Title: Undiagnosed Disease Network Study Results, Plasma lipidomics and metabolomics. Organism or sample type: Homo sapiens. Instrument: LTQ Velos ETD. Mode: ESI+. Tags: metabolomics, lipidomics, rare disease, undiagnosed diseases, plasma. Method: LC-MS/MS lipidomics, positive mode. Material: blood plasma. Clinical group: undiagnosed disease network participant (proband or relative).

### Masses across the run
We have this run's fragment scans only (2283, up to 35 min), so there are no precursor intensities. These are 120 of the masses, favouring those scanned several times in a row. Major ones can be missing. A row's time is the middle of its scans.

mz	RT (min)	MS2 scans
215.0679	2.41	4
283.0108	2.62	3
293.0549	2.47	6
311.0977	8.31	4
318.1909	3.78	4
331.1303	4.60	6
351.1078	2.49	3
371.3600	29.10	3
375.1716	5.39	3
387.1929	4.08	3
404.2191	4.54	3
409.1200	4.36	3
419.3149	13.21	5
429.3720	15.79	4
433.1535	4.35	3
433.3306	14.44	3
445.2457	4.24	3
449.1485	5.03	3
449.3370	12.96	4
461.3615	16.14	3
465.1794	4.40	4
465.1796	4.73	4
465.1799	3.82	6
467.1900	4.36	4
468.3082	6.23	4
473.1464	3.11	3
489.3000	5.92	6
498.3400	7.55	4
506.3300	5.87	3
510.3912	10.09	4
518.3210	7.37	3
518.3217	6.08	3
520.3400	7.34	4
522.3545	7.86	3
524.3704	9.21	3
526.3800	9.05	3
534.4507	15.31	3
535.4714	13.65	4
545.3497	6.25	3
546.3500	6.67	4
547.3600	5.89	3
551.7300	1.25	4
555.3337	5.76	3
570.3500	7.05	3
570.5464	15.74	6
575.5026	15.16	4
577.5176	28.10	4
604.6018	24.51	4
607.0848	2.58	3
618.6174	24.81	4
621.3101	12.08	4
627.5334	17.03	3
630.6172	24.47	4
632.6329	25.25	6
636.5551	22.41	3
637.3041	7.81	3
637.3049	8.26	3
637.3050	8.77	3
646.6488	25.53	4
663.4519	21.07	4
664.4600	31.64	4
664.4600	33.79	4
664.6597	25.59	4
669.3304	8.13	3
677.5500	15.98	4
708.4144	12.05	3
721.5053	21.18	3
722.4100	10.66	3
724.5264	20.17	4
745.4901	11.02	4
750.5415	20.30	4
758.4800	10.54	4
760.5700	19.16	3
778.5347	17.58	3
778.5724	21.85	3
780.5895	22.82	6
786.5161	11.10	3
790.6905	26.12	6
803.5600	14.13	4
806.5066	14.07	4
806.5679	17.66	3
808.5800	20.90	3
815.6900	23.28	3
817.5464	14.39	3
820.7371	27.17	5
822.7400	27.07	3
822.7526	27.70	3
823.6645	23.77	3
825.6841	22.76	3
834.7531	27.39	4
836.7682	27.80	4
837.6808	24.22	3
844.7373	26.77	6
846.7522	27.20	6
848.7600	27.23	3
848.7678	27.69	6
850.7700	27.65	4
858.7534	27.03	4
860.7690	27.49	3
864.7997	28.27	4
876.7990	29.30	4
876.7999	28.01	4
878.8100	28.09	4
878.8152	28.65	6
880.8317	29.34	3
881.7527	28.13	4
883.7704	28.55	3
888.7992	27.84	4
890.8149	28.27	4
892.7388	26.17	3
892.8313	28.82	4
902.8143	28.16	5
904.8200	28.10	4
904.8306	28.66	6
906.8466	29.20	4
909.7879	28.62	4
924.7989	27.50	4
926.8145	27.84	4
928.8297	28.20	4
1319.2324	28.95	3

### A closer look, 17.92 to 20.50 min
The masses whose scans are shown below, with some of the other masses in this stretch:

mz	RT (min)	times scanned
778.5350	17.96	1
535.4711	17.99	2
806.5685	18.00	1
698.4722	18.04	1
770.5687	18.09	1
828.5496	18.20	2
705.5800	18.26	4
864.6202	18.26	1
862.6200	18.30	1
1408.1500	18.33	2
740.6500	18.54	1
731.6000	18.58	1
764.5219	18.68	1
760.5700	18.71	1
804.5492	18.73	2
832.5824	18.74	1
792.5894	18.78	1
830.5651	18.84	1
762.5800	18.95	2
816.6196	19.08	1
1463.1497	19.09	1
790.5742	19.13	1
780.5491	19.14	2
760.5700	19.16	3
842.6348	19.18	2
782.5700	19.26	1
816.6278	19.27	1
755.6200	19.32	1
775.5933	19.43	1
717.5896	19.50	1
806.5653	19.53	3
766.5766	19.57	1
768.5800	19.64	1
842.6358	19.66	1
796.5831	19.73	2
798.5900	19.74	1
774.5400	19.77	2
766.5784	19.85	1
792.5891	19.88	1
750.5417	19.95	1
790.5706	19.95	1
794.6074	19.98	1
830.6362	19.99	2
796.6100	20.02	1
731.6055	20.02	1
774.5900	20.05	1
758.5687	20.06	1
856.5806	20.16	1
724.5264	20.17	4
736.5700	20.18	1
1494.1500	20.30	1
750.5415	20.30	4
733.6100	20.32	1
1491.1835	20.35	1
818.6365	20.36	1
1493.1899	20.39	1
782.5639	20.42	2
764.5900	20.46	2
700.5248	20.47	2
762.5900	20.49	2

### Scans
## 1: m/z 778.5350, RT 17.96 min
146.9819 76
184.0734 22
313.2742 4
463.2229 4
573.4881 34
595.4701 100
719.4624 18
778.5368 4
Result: Ion formula probably C42H78NNaO8P+. (p = 0.51). Likely class: Glycerophospholipids.
Peak formulas, by exact mass: 146.9819: C2H5NaO4P+ | 463.2229: C23H37NaO6P+ | 573.4881: C37H65O4+ | 719.4624: C39H69NaO8P+ (loss of C3H9N) | 778.5368: precursor

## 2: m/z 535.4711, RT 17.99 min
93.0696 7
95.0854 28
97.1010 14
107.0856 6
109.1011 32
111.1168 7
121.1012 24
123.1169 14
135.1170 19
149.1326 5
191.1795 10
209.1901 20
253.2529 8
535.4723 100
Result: Composition C34H63O4+; not identified further. (p = 0.95). Likely class: Glycerolipids.
Peak formulas, by exact mass: 93.0696: C7H9+ | 95.0854: C7H11+ | 97.1010: C7H13+ | 107.0856: C8H11+ | 109.1011: C8H13+ | 111.1168: C8H15+ | 121.1012: C9H13+ | 123.1169: C9H15+ | 135.1170: C10H15+ | 149.1326: C11H17+ | 191.1795: C14H23+ | 209.1901: C14H25O+ | 253.2529: C17H33O+ | 535.4723: precursor

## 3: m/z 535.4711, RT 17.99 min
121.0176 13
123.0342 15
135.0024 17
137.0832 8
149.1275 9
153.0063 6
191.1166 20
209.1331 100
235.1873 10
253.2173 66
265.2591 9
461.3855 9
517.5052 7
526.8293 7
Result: Ion formula probably C34H63O4+.

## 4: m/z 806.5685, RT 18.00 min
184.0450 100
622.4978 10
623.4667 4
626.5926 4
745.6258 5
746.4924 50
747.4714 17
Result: Ion formula probably C46H81NO8P+. This scan alone may not settle the call.

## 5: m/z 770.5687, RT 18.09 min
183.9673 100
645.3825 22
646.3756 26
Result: Ion formula probably C43H81NO8P+. Much of the strong signal is not assigned to this ion.

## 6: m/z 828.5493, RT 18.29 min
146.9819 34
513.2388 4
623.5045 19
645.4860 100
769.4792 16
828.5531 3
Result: C46H80NNaO8P+; most likely C46H80NO8P as [M+Na]+. No structure assigned. (p = 0.98). Likely class: Glycerophospholipids.
Peak formulas, by exact mass: 146.9819: C2H5NaO4P+ | 513.2388: C27H39NaO6P+ | 623.5045: C41H67O4+ | 769.4792: C43H71NaO8P+ (loss of C3H9N) | 828.5531: precursor

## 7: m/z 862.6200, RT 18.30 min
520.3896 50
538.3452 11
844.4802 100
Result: Ion formula probably C46H88NO13+. This scan alone may not settle the call. Much of the strong signal is not assigned to this ion.

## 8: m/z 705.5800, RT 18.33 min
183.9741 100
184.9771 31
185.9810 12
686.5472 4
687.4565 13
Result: Ion formula probably C40H82O7P+. This scan alone may not settle the call. Much of the strong signal is not assigned to this ion.

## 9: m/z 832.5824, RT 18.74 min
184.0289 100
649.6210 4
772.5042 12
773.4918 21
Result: Ion formula probably C48H83NO8P+. This scan alone may not settle the call. (p = 0.73).
Peak formulas, by exact mass: 184.0289: C8H9O3P+• | 772.5042: C45H73O8P+•

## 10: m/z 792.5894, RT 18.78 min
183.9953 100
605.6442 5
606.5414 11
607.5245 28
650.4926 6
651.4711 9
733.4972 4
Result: A weak lead: PC 38:4, C46H84NO8P, [M+H-H2O]+. This scan alone may not settle the call. (p = 0.67).
Peak formulas, by exact mass: 607.5245: C45H67+ | 650.4926: C38H69NO5P+ (loss of C8H14O2)

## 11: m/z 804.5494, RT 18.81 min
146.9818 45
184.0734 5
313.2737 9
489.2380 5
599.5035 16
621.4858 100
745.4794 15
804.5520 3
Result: C44H80NNaO8P+; most likely C44H80NO8P as [M+Na]+. No structure assigned. (p = 0.95). Likely class: Glycerophospholipids.
Peak formulas, by exact mass: 146.9818: C2H5NaO4P+ | 313.2737: C19H37O3+ | 489.2380: C25H39NaO6P+ | 599.5035: C39H67O4+ | 745.4794: C41H71NaO8P+ (loss of C3H9N) | 804.5520: precursor

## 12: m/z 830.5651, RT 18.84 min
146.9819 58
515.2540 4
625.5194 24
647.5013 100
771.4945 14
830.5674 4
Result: C46H82NNaO8P+; most likely C46H82NO8P as [M+Na]+. No structure assigned. (p = 0.78). Likely class: Glycerophospholipids.
Peak formulas, by exact mass: 146.9819: C2H5NaO4P+ | 625.5194: C41H69O4+ | 771.4945: C43H73NaO8P+ (loss of C3H9N) | 830.5674: precursor

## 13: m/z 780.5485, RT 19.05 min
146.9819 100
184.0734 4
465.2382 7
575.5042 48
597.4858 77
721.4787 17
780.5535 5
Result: C42H80NNaO8P+; most likely C42H80NO8P as [M+Na]+. No structure assigned. (p = 0.83). Likely class: Glycerophospholipids.
Peak formulas, by exact mass: 146.9819: C2H5NaO4P+ | 465.2382: C23H39NaO6P+ | 575.5042: C37H67O4+ | 721.4787: C39H71NaO8P+ (loss of C3H9N) | 780.5535: precursor

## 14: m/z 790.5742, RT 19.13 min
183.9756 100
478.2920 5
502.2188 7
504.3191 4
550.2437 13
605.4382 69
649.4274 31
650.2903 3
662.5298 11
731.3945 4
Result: Ion formula probably C46H81NO7P+. This scan alone may not settle the call.

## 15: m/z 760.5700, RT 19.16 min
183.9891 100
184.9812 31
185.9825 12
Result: Ion formula probably C45H78NO8+. This scan alone may not settle the call.

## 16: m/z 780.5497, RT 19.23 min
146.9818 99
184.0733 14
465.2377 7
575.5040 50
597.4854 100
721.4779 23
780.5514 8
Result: C42H80NNaO8P+; most likely C42H80NO8P as [M+Na]+. No structure assigned. (p = 0.83). Likely class: Glycerophospholipids.
Peak formulas, by exact mass: 146.9818: C2H5NaO4P+ | 465.2377: C23H39NaO6P+ | 575.5040: C37H67O4+ | 721.4779: C39H71NaO8P+ (loss of C3H9N) | 780.5514: precursor

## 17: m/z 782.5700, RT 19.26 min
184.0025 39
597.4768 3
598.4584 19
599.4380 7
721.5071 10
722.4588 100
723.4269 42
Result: Ion formula probably C44H81NO8P+. This scan alone may not settle the call. Much of the strong signal is not assigned to this ion.

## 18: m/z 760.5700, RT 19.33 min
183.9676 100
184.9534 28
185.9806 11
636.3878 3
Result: Ion formula probably C45H78NO8+. This scan alone may not settle the call. Much of the strong signal is not assigned to this ion.

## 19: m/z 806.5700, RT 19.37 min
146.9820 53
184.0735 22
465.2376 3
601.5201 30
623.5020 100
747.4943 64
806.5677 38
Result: Probably PC 36:3, C44H82NO8P, as [M+Na]+. (p = 0.84).
Peak formulas, by exact mass: 146.9820: C2H5NaO4P+ | 601.5201: C39H69O4+ | 747.4943: C41H73NaO8P+ (loss of C3H9N) | 806.5677: precursor

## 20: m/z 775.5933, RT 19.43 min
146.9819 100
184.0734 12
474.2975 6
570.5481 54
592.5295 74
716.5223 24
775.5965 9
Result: Ion formula probably C42H84N2O8P+. This scan alone may not settle the call. (p = 0.71).
Peak formulas, by exact mass: 184.0734: C5H15NO4P+ | 474.2975: C24H45NO6P+ | 592.5295: C37H70NO4+ (loss of C5H14NO4P) | 716.5223: C39H75NO8P+ (loss of C3H9N) | 775.5965: precursor

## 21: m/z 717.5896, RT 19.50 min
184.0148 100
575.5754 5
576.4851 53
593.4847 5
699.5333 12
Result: Ion formula probably C40H82N2O6P+. This scan alone may not settle the call. (p = 0.73).
Peak formulas, by exact mass: 184.0148: C7H7NO3P+ | 575.5754: C39H75O2+ (loss of CH7N2O4P)

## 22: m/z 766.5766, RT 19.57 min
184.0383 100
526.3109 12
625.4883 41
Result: Ion formula probably C44H81NO7P+. This scan alone may not settle the call. (p = 0.70).
Peak formulas, by exact mass: 184.0383: C11H6NO2+

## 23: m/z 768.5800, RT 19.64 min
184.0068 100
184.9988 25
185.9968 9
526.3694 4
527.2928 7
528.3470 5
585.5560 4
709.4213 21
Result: Ion formula probably C44H81NO7P+. What was isolated is the M+2 isotope of that ion. (p = 0.53)

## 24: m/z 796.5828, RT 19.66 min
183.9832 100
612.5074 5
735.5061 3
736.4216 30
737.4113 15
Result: Ion formula probably C45H83NO8P+. This scan alone may not settle the call. Much of the strong signal is not assigned to this ion.

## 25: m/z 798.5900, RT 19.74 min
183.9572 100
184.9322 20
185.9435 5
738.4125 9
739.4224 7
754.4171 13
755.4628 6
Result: Ion formula probably C45H83NO8P+. What was isolated is the M+2 isotope of that ion.

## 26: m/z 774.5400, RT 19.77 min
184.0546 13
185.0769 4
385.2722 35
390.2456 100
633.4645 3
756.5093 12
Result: Ion formula probably C45H77NO7P+. (p = 0.71).
Peak formulas, by exact mass: 756.5093: C45H73O7P+•

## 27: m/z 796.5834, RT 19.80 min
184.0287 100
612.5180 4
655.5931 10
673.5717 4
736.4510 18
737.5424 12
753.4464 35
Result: Composition C45H83NO8P+; not identified further. (p = 0.97). Likely class: Glycerophospholipids. This scan alone may not settle the call.
Peak formulas, by exact mass: 184.0287: C8H9O3P+•

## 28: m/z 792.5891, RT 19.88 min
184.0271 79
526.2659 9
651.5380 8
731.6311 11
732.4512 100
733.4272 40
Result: Ion formula probably C46H83NO7P+. Much of the strong signal is not assigned to this ion.

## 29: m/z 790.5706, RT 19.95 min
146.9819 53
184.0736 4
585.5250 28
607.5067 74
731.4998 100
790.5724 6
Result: C44H82NNaO7P+; most likely C44H82NO7P as [M+Na]+. No structure assigned. (p = 0.75). Likely class: Glycerophospholipids.
Peak formulas, by exact mass: 146.9819: C2H5NaO4P+ | 585.5250: C39H69O3+ | 731.4998: C41H73NaO7P+ (loss of C3H9N) | 790.5724: precursor

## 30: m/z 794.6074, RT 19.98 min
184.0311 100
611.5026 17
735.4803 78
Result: A weak lead: PC 38:3, C46H86NO8P, [M+H-H2O]+. This scan alone may not settle the call. (p = 0.61)

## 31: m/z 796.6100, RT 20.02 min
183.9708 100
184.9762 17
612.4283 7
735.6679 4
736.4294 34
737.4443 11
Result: Ion formula probably C46H85NO7P+. What was isolated is the M+2 isotope of that ion.

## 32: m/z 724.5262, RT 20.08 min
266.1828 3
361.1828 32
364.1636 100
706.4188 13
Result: Ion formula probably C41H75NO7P+. (p = 0.88) Likely class: Glycerophospholipids. This scan alone may not settle the call.

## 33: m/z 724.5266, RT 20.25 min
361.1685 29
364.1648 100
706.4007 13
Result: Composition C41H75NO7P+; not identified further. (p = 0.98) Likely class: Glycerophospholipids. This scan alone may not settle the call.

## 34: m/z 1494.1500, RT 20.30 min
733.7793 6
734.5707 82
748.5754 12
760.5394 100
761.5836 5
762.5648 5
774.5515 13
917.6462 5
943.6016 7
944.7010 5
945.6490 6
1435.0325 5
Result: Ion formula probably C80H164N2NaO16P2+. Another ion of the same compound would help confirm this. Much of the strong signal is not assigned to this ion.

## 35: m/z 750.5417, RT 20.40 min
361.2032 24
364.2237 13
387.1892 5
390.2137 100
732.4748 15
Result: Ion formula probably C43H77NO7P+. This scan alone may not settle the call.

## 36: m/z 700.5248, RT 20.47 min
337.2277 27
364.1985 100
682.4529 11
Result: Ion formula probably C39H75NO7P+. This scan alone may not settle the call.

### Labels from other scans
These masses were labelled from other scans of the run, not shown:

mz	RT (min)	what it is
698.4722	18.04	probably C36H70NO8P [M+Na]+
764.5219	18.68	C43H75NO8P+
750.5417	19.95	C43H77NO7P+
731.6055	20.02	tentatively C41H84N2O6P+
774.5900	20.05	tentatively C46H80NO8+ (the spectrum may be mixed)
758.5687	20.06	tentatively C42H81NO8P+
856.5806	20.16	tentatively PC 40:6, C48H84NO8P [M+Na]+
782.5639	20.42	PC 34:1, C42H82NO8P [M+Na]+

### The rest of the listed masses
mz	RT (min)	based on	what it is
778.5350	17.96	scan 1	tentatively C42H78NNaO8P+
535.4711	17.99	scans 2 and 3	C34H63O4+
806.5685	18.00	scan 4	tentatively C46H81NO8P+
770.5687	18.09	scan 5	tentatively C43H81NO8P+ (the spectrum may be mixed)
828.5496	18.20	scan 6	probably C46H80NO8P [M+Na]+
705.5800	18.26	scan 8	tentatively C40H82O7P+ (the spectrum may be mixed)
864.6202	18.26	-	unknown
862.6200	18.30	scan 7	tentatively C46H88NO13+ (the spectrum may be mixed)
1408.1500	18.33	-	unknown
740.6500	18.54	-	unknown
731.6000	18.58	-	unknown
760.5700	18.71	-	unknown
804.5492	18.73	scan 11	probably C44H80NO8P [M+Na]+
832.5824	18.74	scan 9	tentatively C48H83NO8P+
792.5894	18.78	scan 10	tentatively PC 38:4, C46H84NO8P [M+H-H2O]+
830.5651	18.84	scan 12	probably C46H82NO8P [M+Na]+
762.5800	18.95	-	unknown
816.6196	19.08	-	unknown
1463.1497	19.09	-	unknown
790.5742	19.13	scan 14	tentatively C46H81NO7P+
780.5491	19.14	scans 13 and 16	probably C42H80NO8P [M+Na]+
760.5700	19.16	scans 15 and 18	tentatively C45H78NO8+
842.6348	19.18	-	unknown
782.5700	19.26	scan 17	tentatively C44H81NO8P+ (the spectrum may be mixed)
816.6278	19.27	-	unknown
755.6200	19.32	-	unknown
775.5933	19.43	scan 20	tentatively C42H84N2O8P+
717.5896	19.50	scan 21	tentatively C40H82N2O6P+
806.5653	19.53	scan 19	likely PC 36:3, C44H82NO8P [M+Na]+
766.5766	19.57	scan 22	tentatively C44H81NO7P+
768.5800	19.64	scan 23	perhaps an isotope peak of C44H81NO7P+
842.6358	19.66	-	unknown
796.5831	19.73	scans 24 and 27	tentatively C45H83NO8P+ (the spectrum may be mixed)
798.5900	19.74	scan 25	perhaps an isotope peak of C45H83NO8P+
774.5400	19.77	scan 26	tentatively C45H77NO7P+
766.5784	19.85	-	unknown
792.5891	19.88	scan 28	tentatively C46H83NO7P+ (the spectrum may be mixed)
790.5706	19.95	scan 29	probably C44H82NO7P [M+Na]+
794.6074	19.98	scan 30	tentatively PC 38:3, C46H86NO8P [M+H-H2O]+
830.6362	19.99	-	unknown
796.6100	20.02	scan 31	perhaps an isotope peak of C46H85NO7P+
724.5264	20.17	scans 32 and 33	tentatively C41H75NO7P+
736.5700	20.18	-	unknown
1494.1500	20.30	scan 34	tentatively C80H164N2NaO16P2+ (the spectrum may be mixed)
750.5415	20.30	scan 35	tentatively C43H77NO7P+
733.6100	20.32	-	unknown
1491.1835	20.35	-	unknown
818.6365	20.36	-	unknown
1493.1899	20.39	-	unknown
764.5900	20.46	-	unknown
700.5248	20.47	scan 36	tentatively C39H75NO7P+
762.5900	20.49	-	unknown